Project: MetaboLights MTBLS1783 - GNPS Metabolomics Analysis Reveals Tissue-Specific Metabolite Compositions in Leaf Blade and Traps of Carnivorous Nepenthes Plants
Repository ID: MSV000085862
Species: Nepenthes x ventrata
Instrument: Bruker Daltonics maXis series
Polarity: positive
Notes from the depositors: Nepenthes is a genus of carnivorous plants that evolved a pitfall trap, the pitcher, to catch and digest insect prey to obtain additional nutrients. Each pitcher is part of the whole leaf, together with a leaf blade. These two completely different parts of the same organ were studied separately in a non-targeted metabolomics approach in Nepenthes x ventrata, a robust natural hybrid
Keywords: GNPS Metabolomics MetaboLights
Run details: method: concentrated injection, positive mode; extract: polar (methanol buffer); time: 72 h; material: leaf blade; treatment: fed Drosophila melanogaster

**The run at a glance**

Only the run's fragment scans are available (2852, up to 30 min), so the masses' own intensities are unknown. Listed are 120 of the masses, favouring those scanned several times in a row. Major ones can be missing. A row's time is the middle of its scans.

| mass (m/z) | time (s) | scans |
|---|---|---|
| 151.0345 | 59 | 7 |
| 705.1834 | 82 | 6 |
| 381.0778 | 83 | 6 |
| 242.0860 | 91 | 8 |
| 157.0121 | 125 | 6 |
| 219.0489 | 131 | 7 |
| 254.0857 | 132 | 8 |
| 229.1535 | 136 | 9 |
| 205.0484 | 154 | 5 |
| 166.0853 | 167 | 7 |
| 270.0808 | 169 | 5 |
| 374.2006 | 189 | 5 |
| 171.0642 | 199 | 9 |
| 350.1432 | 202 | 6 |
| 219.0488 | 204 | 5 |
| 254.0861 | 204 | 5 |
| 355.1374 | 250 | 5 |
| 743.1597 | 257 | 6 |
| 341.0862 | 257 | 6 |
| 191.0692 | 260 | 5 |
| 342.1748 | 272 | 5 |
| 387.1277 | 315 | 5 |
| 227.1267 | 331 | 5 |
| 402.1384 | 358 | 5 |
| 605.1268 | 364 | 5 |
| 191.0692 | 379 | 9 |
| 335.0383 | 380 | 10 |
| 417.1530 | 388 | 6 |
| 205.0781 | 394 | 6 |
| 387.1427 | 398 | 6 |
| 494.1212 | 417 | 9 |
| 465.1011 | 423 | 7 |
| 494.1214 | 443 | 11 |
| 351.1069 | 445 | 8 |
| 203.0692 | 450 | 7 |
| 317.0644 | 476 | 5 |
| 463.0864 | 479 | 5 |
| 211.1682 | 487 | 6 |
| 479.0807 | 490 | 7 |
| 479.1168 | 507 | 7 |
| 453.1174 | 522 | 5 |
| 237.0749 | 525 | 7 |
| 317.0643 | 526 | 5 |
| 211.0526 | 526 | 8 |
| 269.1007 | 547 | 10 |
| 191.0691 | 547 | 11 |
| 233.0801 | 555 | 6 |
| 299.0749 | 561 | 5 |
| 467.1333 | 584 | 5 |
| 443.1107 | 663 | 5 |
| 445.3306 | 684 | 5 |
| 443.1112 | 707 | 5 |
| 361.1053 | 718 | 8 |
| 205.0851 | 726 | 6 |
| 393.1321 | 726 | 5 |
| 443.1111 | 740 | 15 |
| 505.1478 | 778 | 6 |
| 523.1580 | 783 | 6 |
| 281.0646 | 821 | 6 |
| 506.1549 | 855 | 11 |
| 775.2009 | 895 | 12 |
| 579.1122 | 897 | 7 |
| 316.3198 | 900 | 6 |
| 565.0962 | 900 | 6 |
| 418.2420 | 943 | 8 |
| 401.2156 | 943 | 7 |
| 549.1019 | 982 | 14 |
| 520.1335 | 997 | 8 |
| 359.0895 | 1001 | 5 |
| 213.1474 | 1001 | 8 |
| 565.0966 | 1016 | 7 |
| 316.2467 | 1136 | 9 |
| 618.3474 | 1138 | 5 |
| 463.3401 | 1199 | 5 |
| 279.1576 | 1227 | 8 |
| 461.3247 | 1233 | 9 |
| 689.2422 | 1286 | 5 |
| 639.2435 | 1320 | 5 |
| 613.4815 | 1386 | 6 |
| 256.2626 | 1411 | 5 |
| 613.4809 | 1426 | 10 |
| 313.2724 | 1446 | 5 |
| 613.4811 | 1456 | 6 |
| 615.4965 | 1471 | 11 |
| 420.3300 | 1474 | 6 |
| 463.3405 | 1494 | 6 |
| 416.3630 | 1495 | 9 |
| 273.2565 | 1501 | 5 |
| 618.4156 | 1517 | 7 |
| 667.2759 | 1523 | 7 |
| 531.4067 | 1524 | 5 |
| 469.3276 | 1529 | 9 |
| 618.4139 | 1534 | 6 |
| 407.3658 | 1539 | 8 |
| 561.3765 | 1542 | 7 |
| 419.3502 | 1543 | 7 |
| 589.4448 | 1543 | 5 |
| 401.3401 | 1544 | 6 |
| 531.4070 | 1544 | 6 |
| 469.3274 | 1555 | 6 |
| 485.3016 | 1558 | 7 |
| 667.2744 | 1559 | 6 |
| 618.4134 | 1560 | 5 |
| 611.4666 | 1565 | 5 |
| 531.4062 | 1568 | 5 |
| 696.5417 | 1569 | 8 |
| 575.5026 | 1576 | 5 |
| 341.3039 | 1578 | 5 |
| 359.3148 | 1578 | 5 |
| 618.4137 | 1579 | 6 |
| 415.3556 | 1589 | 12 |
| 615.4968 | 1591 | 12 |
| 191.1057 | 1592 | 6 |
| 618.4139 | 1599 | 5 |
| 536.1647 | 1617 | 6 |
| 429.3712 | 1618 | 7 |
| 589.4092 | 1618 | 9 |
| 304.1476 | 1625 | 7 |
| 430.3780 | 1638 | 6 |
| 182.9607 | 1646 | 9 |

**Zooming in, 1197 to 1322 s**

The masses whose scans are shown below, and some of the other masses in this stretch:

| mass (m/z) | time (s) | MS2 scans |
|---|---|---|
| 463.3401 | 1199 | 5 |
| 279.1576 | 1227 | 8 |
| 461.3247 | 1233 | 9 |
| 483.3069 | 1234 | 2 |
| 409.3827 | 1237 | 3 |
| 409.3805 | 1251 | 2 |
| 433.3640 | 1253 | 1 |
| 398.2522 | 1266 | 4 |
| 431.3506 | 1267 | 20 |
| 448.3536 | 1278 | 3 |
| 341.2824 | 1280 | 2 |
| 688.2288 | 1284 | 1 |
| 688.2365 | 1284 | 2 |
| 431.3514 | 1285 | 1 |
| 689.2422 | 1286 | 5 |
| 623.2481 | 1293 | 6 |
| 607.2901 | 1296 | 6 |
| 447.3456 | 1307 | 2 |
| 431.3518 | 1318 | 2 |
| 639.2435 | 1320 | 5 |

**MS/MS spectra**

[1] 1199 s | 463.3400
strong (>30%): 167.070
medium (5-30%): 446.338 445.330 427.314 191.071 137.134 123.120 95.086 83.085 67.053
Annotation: The ion is C28H47O5+. Estimated probability 0.97.
Annotated peaks:
m/z 67.053 C5H7+
m/z 83.085 C6H11+
m/z 95.086 C7H11+
m/z 167.070 C9H11O3+
m/z 445.330 C28H45O4+ (H2O lost)
m/z 446.338 C28H46O4+•

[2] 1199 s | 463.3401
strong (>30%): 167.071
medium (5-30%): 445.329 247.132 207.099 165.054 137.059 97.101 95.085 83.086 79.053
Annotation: Best ion formula, uncertain: C28H47O5+. Estimated probability 0.86.
Annotated peaks:
m/z 79.053 C6H7+
m/z 83.086 C6H11+
m/z 95.085 C7H11+
m/z 97.101 C7H13+
m/z 137.059 C8H9O2+
m/z 165.054 C9H9O3+
m/z 167.071 C9H11O3+
m/z 247.132 C15H19O3+
m/z 445.329 C28H45O4+ (H2O lost)

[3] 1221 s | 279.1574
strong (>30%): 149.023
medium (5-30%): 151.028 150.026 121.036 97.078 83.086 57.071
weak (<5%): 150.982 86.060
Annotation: C16H23O4+; most likely C16H22O4 as [M+H]+. No structure assigned. Estimated probability 1.00. Class: Benzene and substituted derivatives.
Annotated peaks:
m/z 57.071 C4H9+
m/z 83.086 C6H11+ (C10H12O4 lost)
m/z 149.023 C8H5O3+ (C8H18O lost)
Ranked candidates for C16H22O4 [M+H]+:
0.07 Dibutyl phthalate, CCCCOC(=O)c1ccccc1C(=O)OCCCC
0.04 Octyl hydrogen phthalate, CCCCCCCCOC(=O)c1ccccc1C(=O)O
0.04 Diisobutyl phthalate, CC(C)COC(=O)c1ccccc1C(=O)OCC(C)C
0.03 Butyl isobutyl phthalate, CCCCOC(=O)c1ccccc1C(=O)OCC(C)C
0.82 none of these

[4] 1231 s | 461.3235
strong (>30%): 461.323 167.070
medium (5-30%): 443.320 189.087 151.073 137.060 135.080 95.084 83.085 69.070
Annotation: The ion is C28H45O5+. Estimated probability 0.91.
Annotated peaks:
m/z 69.070 C5H9+
m/z 83.085 C6H11+
m/z 135.080 C9H11O+
m/z 137.060 C8H9O2+
m/z 167.070 C9H11O3+
m/z 461.323 precursor
Ranked candidates for C28H44O5 [M+H]+:
0.09 COc1c(O)cc(C)c2c1CCC(C)(CCC=C(C)CCC=C(C)CCC(O)C(C)(C)O)O2
0.07 C=C(CC(O)C(C)C1CCC2(O)C3=CC(=O)C4CC(O)C(O)CC4(C)C3CCC12C)C(C)C
0.84 none of these

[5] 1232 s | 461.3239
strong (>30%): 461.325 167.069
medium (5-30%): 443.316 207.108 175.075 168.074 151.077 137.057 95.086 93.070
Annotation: The ion is C28H45O5+. Estimated probability 0.90.
Annotated peaks:
m/z 93.070 C7H9+
m/z 95.086 C7H11+
m/z 167.069 C9H11O3+
m/z 175.075 C11H11O2+
m/z 443.316 C28H43O4+ (H2O lost)
m/z 461.325 precursor

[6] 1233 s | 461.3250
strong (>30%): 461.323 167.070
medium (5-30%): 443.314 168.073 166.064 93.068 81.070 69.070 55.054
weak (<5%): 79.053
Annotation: The ion is C28H45O5+. Estimated probability 0.97.
Annotated peaks:
m/z 55.054 C4H7+
m/z 69.070 C5H9+
m/z 79.053 C6H7+
m/z 81.070 C6H9+
m/z 167.070 C9H11O3+
m/z 443.314 C28H43O4+ (H2O lost)
m/z 461.323 precursor

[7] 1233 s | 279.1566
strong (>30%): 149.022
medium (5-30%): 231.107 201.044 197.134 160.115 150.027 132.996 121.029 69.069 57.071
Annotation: C16H23O4+; most likely C16H22O4 as [M+H]+. No structure assigned. Estimated probability 0.91. Class: Benzene and substituted derivatives.
Annotated peaks:
m/z 57.071 C4H9+
m/z 69.069 C5H9+
m/z 121.029 C7H5O2+ (C9H18O2 lost)
m/z 149.022 C8H5O3+ (C8H18O lost)
Ranked candidates for C16H22O4 [M+H]+:
0.34 Diisobutyl phthalate, CC(C)COC(=O)c1ccccc1C(=O)OCC(C)C
0.04 Dibutyl phthalate, CCCCOC(=O)c1ccccc1C(=O)OCCCC
0.03 Butyl isobutyl phthalate, CCCCOC(=O)c1ccccc1C(=O)OCC(C)C
0.59 none of these

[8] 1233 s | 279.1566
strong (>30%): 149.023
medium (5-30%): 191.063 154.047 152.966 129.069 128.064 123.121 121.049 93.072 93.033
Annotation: C16H23O4+; most likely C16H22O4 as [M+H]+. No structure assigned. Estimated probability 0.92. Class: Benzene and substituted derivatives.
Annotated peaks:
m/z 93.033 C6H5O+ (C10H18O3 lost)
m/z 121.049 C4H9O4+ (C12H14 lost)
m/z 129.069 C10H9+ (C6H14O4 lost)
m/z 149.023 C8H5O3+ (C8H18O lost)
Ranked candidates for C16H22O4 [M+H]+:
0.26 Dibutyl phthalate, CCCCOC(=O)c1ccccc1C(=O)OCCCC
0.05 Diisobutyl phthalate, CC(C)COC(=O)c1ccccc1C(=O)OCC(C)C
0.04 Octyl hydrogen phthalate, CCCCCCCCOC(=O)c1ccccc1C(=O)O
0.65 none of these

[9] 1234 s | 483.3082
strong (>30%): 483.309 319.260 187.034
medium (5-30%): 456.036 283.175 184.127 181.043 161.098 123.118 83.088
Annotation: The ion is C28H44NaO5+. This ion alone may not settle the call. Estimated probability 0.91.
Annotated peaks:
m/z 319.260 C19H36NaO2+ (C9H8O3 lost)
m/z 483.309 precursor

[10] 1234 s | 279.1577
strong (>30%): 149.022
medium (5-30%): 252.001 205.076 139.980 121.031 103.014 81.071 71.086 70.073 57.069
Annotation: C16H23O4+; most likely C16H22O4 as [M+H]+. No structure assigned. Estimated probability 0.95. Class: Benzene and substituted derivatives.
Annotated peaks:
m/z 57.069 C4H9+
m/z 71.086 C5H11+
m/z 149.022 C8H5O3+ (C8H18O lost)

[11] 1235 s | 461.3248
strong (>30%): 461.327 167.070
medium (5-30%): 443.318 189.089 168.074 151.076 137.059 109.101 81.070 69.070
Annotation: The ion is C28H45O5+. Estimated probability 0.97.
Annotated peaks:
m/z 69.070 C5H9+
m/z 81.070 C6H9+
m/z 109.101 C8H13+
m/z 137.059 C8H9O2+
m/z 151.076 C9H11O2+
m/z 167.070 C9H11O3+
m/z 461.327 precursor

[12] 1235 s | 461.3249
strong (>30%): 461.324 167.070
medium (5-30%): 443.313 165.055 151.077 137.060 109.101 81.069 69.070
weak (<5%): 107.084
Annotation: The ion is C28H45O5+. Estimated probability 0.97.
Annotated peaks:
m/z 69.070 C5H9+
m/z 81.069 C6H9+
m/z 109.101 C8H13+
m/z 137.060 C8H9O2+
m/z 167.070 C9H11O3+
m/z 443.313 C28H43O4+ (H2O lost)
m/z 461.324 precursor

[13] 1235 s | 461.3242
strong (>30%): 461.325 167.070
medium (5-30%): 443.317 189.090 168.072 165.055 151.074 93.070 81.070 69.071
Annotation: The ion is C28H45O5+. Estimated probability 0.97.
Annotated peaks:
m/z 81.070 C6H9+
m/z 93.070 C7H9+
m/z 151.074 C9H11O2+
m/z 165.055 C9H9O3+
m/z 167.070 C9H11O3+
m/z 189.090 C12H13O2+
m/z 443.317 C28H43O4+ (H2O lost)
m/z 461.325 precursor

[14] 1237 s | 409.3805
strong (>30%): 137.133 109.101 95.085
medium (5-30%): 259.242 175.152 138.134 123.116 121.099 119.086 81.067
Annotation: The ion is C30H49+. Estimated probability 0.96.
Annotated peaks:
m/z 95.085 C7H11+
m/z 109.101 C8H13+
m/z 119.086 C9H11+
m/z 123.116 C9H15+
m/z 137.133 C10H17+
m/z 259.242 C19H31+ (C11H18 lost)

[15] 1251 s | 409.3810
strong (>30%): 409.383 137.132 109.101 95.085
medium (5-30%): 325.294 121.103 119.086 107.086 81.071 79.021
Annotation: The ion is C30H49+. Estimated probability 0.99.
Annotated peaks:
m/z 95.085 C7H11+
m/z 107.086 C8H11+
m/z 109.101 C8H13+
m/z 119.086 C9H11+
m/z 137.132 C10H17+
m/z 409.383 precursor
Ranked candidates:
0.25 3-Epilupeol, C=C(C)C1CCC2(C)CCC3(C)C(CCC4C5(C)CCC(O)C(C)(C)C5CCC43C)C12 as [M+H-H2O]+
0.08 C=C(C)C1CCC2(C)CCC3(C)C(CCC4C5(C)CCC(=C(C)C)C5CCC43C)C12 as [M+H]+
0.03 Lupan-3-one, CC(C)C1CCC2(C)CCC3(C)C(CCC4C5(C)CCC(=O)C(C)(C)C5CCC43C)C12 as [M+H-H2O]+
0.64 none of these

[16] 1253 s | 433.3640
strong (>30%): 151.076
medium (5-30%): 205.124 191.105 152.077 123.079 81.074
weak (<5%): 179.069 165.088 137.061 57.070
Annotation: C28H49O3+; most likely C28H48O3 as [M+H]+. No structure assigned. Estimated probability 0.91. Class: Prenol lipids.
Annotated peaks:
m/z 57.070 C4H9+
m/z 123.079 C8H11O+
m/z 151.076 C9H11O2+
m/z 191.105 C12H15O2+

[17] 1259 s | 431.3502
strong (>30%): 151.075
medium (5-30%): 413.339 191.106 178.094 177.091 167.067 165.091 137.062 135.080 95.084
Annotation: Best ion formula, uncertain: C28H47O3+. Estimated probability 0.89.
Annotated peaks:
m/z 95.084 C7H11+
m/z 135.080 C9H11O+
m/z 151.075 C9H11O2+
m/z 165.091 C10H13O2+
m/z 177.091 C11H13O2+
m/z 191.106 C12H15O2+
m/z 413.339 C28H45O2+ (H2O lost)

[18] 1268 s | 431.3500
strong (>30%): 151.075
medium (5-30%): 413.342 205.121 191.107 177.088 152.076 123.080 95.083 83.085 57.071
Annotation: The ion is C28H47O3+. Estimated probability 0.95.
Annotated peaks:
m/z 83.085 C6H11+
m/z 123.080 C8H11O+
m/z 151.075 C9H11O2+
m/z 191.107 C12H15O2+
m/z 205.121 C13H17O2+
m/z 413.342 C28H45O2+ (H2O lost)

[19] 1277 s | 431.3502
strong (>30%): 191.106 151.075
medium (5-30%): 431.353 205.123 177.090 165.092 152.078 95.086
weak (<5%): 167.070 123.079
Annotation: Best ion formula, uncertain: C28H47O3+. Estimated probability 0.82. Class: Prenol lipids.
Annotated peaks:
m/z 123.079 C8H11O+
m/z 151.075 C9H11O2+
m/z 167.070 C9H11O3+
m/z 177.090 C11H13O2+
m/z 191.106 C12H15O2+
m/z 205.123 C13H17O2+
m/z 431.353 precursor

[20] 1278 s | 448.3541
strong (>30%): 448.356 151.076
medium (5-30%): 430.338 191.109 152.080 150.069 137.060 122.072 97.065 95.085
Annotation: By mass alone: 97.065 C6H9O+, 95.085 C7H11+.

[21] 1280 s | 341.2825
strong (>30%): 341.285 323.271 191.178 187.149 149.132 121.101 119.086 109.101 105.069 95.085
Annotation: The ion is C24H37O+. Estimated probability 0.99.
Annotated peaks:
m/z 95.085 C7H11+
m/z 105.069 C8H9+
m/z 109.101 C8H13+
m/z 119.086 C9H11+
m/z 121.101 C9H13+
m/z 149.132 C11H17+ (C13H20O lost)
m/z 191.178 C14H23+ (C10H14O lost)
m/z 323.271 C24H35+ (H2O lost)
m/z 341.285 precursor

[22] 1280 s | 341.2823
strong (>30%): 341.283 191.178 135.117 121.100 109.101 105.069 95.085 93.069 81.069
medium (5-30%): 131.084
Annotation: The ion is C24H37O+. Estimated probability 0.99.
Annotated peaks:
m/z 81.069 C6H9+
m/z 95.085 C7H11+
m/z 105.069 C8H9+
m/z 109.101 C8H13+
m/z 135.117 C10H15+
m/z 191.178 C14H23+ (C10H14O lost)
m/z 341.283 precursor

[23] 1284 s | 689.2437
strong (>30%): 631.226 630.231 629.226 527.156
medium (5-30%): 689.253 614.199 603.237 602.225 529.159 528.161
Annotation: Neutral losses: C2H4O2 to 629.226. Ranked ion formulas (unconfirmed): C38H38N2NaO9+ 0.25.

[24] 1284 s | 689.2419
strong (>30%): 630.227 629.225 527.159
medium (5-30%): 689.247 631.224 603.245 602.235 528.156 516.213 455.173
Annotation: Neutral losses: C2H4O2 to 629.225, C3H2O3 to 603.245.

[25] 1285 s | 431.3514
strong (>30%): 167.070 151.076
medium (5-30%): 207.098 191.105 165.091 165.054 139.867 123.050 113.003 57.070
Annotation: Best ion formula, uncertain: C28H47O3+. A better scan would help confirm this.

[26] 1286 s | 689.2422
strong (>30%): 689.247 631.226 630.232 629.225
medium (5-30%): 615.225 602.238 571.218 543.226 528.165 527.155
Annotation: Neutral losses: C2H4O2 to 629.225. Ranked ion formulas (unconfirmed): C38H38N2NaO9+ 0.24.

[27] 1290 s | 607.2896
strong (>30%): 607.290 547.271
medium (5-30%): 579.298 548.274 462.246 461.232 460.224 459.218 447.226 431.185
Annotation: Best ion formula, uncertain: C36H39N4O5+. A better scan would help confirm this. Estimated probability 0.78.
Annotated peaks:
m/z 447.226 C27H31N2O4+ (C9H8N2O lost)
m/z 547.271 C34H35N4O3+ (C2H4O2 lost)
m/z 579.298 C35H39N4O4+ (CO lost)
m/z 607.290 precursor

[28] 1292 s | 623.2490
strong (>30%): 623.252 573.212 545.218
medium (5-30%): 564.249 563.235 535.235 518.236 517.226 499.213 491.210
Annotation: Best ion formula, uncertain: C35H35N4O7+. A better scan would help confirm this. Estimated probability 0.82.
Annotated peaks:
m/z 491.210 C30H27N4O3+ (C5H8O4 lost)
m/z 517.226 C34H31NO4+•
m/z 535.235 C32H31N4O4+ (C3H4O3 lost)
m/z 545.218 C33H29N4O4+ (C2H6O3 lost)
m/z 564.249 C34H34N3O5+ (CHNO2 lost)
m/z 573.212 C34H29N4O5+
m/z 623.252 precursor

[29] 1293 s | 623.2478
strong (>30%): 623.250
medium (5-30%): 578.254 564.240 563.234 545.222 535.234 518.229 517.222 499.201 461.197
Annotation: Best ion formula, uncertain: C35H35N4O7+. A better scan would help confirm this. Estimated probability 0.82.
Annotated peaks:
m/z 461.197 C29H25N4O2+ (C6H10O5 lost)
m/z 499.201 C33H27N2O3+ (C2H8N2O4 lost)
m/z 535.234 C32H31N4O4+ (C3H4O3 lost)
m/z 578.254 C34H34N4O5+•
m/z 623.250 precursor

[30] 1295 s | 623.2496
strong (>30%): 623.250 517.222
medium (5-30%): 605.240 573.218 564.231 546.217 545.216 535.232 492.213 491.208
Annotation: Best ion formula, uncertain: C35H35N4O7+. A better scan would help confirm this. Estimated probability 0.88.
Annotated peaks:
m/z 491.208 C30H27N4O3+ (C5H8O4 lost)
m/z 535.232 C32H31N4O4+ (C3H4O3 lost)
m/z 545.216 C33H29N4O4+ (C2H6O3 lost)
m/z 546.217 C34H30N2O5+•
m/z 605.240 C35H33N4O6+ (H2O lost)
m/z 623.250 precursor
Ranked candidates for C35H34N4O7 [M+H]+:
0.11 CCC1=C(C)c2cc3nc(cc4[nH]c(c5c6[nH]c(cc1n2)c(C)c6C(=O)OC5=O)C(CCC(=O)OC)C4C)C(C)=C3C=CC(=O)O
0.89 none of these

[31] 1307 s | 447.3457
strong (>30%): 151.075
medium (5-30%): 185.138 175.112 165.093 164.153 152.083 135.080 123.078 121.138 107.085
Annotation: The ion is C28H47O4+. Estimated probability 0.93.
Annotated peaks:
m/z 107.085 C8H11+
m/z 135.080 C9H11O+
m/z 151.075 C9H11O2+
m/z 152.083 C9H12O2+•
m/z 175.112 C12H15O+
Ranked candidates for C28H46O4 [M+H]+:
0.13 13'-Carboxy-gamma-tocopherol, Cc1c(O)cc2c(c1C)OC(C)(CCCC(C)CCCC(C)CCCC(C)C(=O)O)CC2
0.87 none of these

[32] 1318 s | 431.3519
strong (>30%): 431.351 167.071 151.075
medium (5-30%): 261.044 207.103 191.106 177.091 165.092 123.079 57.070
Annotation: Best ion formula, uncertain: C28H47O3+. A better scan would help confirm this. Estimated probability 0.80.
Annotated peaks:
m/z 57.070 C4H9+
m/z 151.075 C9H11O2+
m/z 167.071 C9H11O3+
m/z 177.091 C11H13O2+
m/z 191.106 C12H15O2+
m/z 431.351 precursor

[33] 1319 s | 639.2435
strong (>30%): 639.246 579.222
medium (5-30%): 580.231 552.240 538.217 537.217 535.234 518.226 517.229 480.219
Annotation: Best ion formula, uncertain: C35H35N4O8+. A better scan would help confirm this. Estimated probability 0.79.
Annotated peaks:
m/z 518.226 C29H32N3O6+ (C6H3NO2 lost)
m/z 537.217 C33H31NO6+•
m/z 552.240 C34H34NO6+ (CHN3O2 lost)
m/z 579.222 C33H31N4O6+ (C2H4O2 lost)
m/z 639.246 precursor

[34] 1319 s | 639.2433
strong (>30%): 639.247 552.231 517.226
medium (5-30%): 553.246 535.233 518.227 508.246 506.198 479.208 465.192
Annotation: Best ion formula, uncertain: C35H35N4O8+. A better scan would help confirm this. Estimated probability 0.80.
Annotated peaks:
m/z 506.198 C32H28NO5+ (C3H7N3O3 lost)
m/z 508.246 C33H34NO4+ (C2HN3O4 lost)
m/z 518.227 C29H32N3O6+ (C6H3NO2 lost)
m/z 553.246 C32H33N4O5+ (C3H2O3 lost)
m/z 639.247 precursor

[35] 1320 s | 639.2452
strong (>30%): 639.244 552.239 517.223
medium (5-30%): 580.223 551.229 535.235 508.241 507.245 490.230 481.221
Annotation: Best ion formula, uncertain: C35H35N4O8+. A better scan would help confirm this. Estimated probability 0.78.
Annotated peaks:
m/z 551.229 C32H31N4O5+ (C3H4O3 lost)
m/z 552.239 C34H34NO6+ (CHN3O2 lost)
m/z 639.244 precursor

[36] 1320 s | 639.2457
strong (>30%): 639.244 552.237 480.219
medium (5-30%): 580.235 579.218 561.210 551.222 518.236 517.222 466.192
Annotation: Best ion formula, uncertain: C35H35N4O8+. A better scan would help confirm this. Estimated probability 0.71.
Annotated peaks:
m/z 466.192 C32H24N3O+
m/z 552.237 C34H34NO6+ (CHN3O2 lost)
m/z 561.210 C33H29N4O5+ (C2H6O3 lost)
m/z 639.244 precursor

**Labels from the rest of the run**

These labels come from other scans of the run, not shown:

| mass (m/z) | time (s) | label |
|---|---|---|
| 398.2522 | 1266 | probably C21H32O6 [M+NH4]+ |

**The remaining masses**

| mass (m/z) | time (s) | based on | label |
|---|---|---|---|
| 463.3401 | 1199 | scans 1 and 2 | C28H47O5+ |
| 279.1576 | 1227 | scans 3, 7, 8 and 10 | probably C16H22O4 [M+H]+ |
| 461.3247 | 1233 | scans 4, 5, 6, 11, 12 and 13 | C28H45O5+ |
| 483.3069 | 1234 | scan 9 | probably C28H44NaO5+ |
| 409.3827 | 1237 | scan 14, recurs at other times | C30H49+ (perhaps background, or a peak's tail) |
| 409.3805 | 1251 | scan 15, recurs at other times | C30H49+ (perhaps background, or a peak's tail) |
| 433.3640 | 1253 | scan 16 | probably C28H48O3 [M+H]+ |
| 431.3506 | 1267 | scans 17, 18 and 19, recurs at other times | tentatively C28H47O3+ (perhaps background, or a peak's tail) |
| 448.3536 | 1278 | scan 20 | unlabelled |
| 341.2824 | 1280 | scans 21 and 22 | C24H37O+ |
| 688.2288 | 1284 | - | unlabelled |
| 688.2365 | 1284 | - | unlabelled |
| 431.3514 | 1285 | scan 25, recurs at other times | tentatively C28H47O3+ (perhaps background, or a peak's tail) |
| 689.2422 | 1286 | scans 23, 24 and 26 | unlabelled |
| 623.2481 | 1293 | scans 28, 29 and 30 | tentatively C35H35N4O7+ |
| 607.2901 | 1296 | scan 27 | tentatively C36H39N4O5+ |
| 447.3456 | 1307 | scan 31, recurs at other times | C28H47O4+ (perhaps background, or a peak's tail) |
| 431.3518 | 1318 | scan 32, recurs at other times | tentatively C28H47O3+ (perhaps background, or a peak's tail) |
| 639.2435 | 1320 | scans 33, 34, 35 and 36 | tentatively C35H35N4O8+ |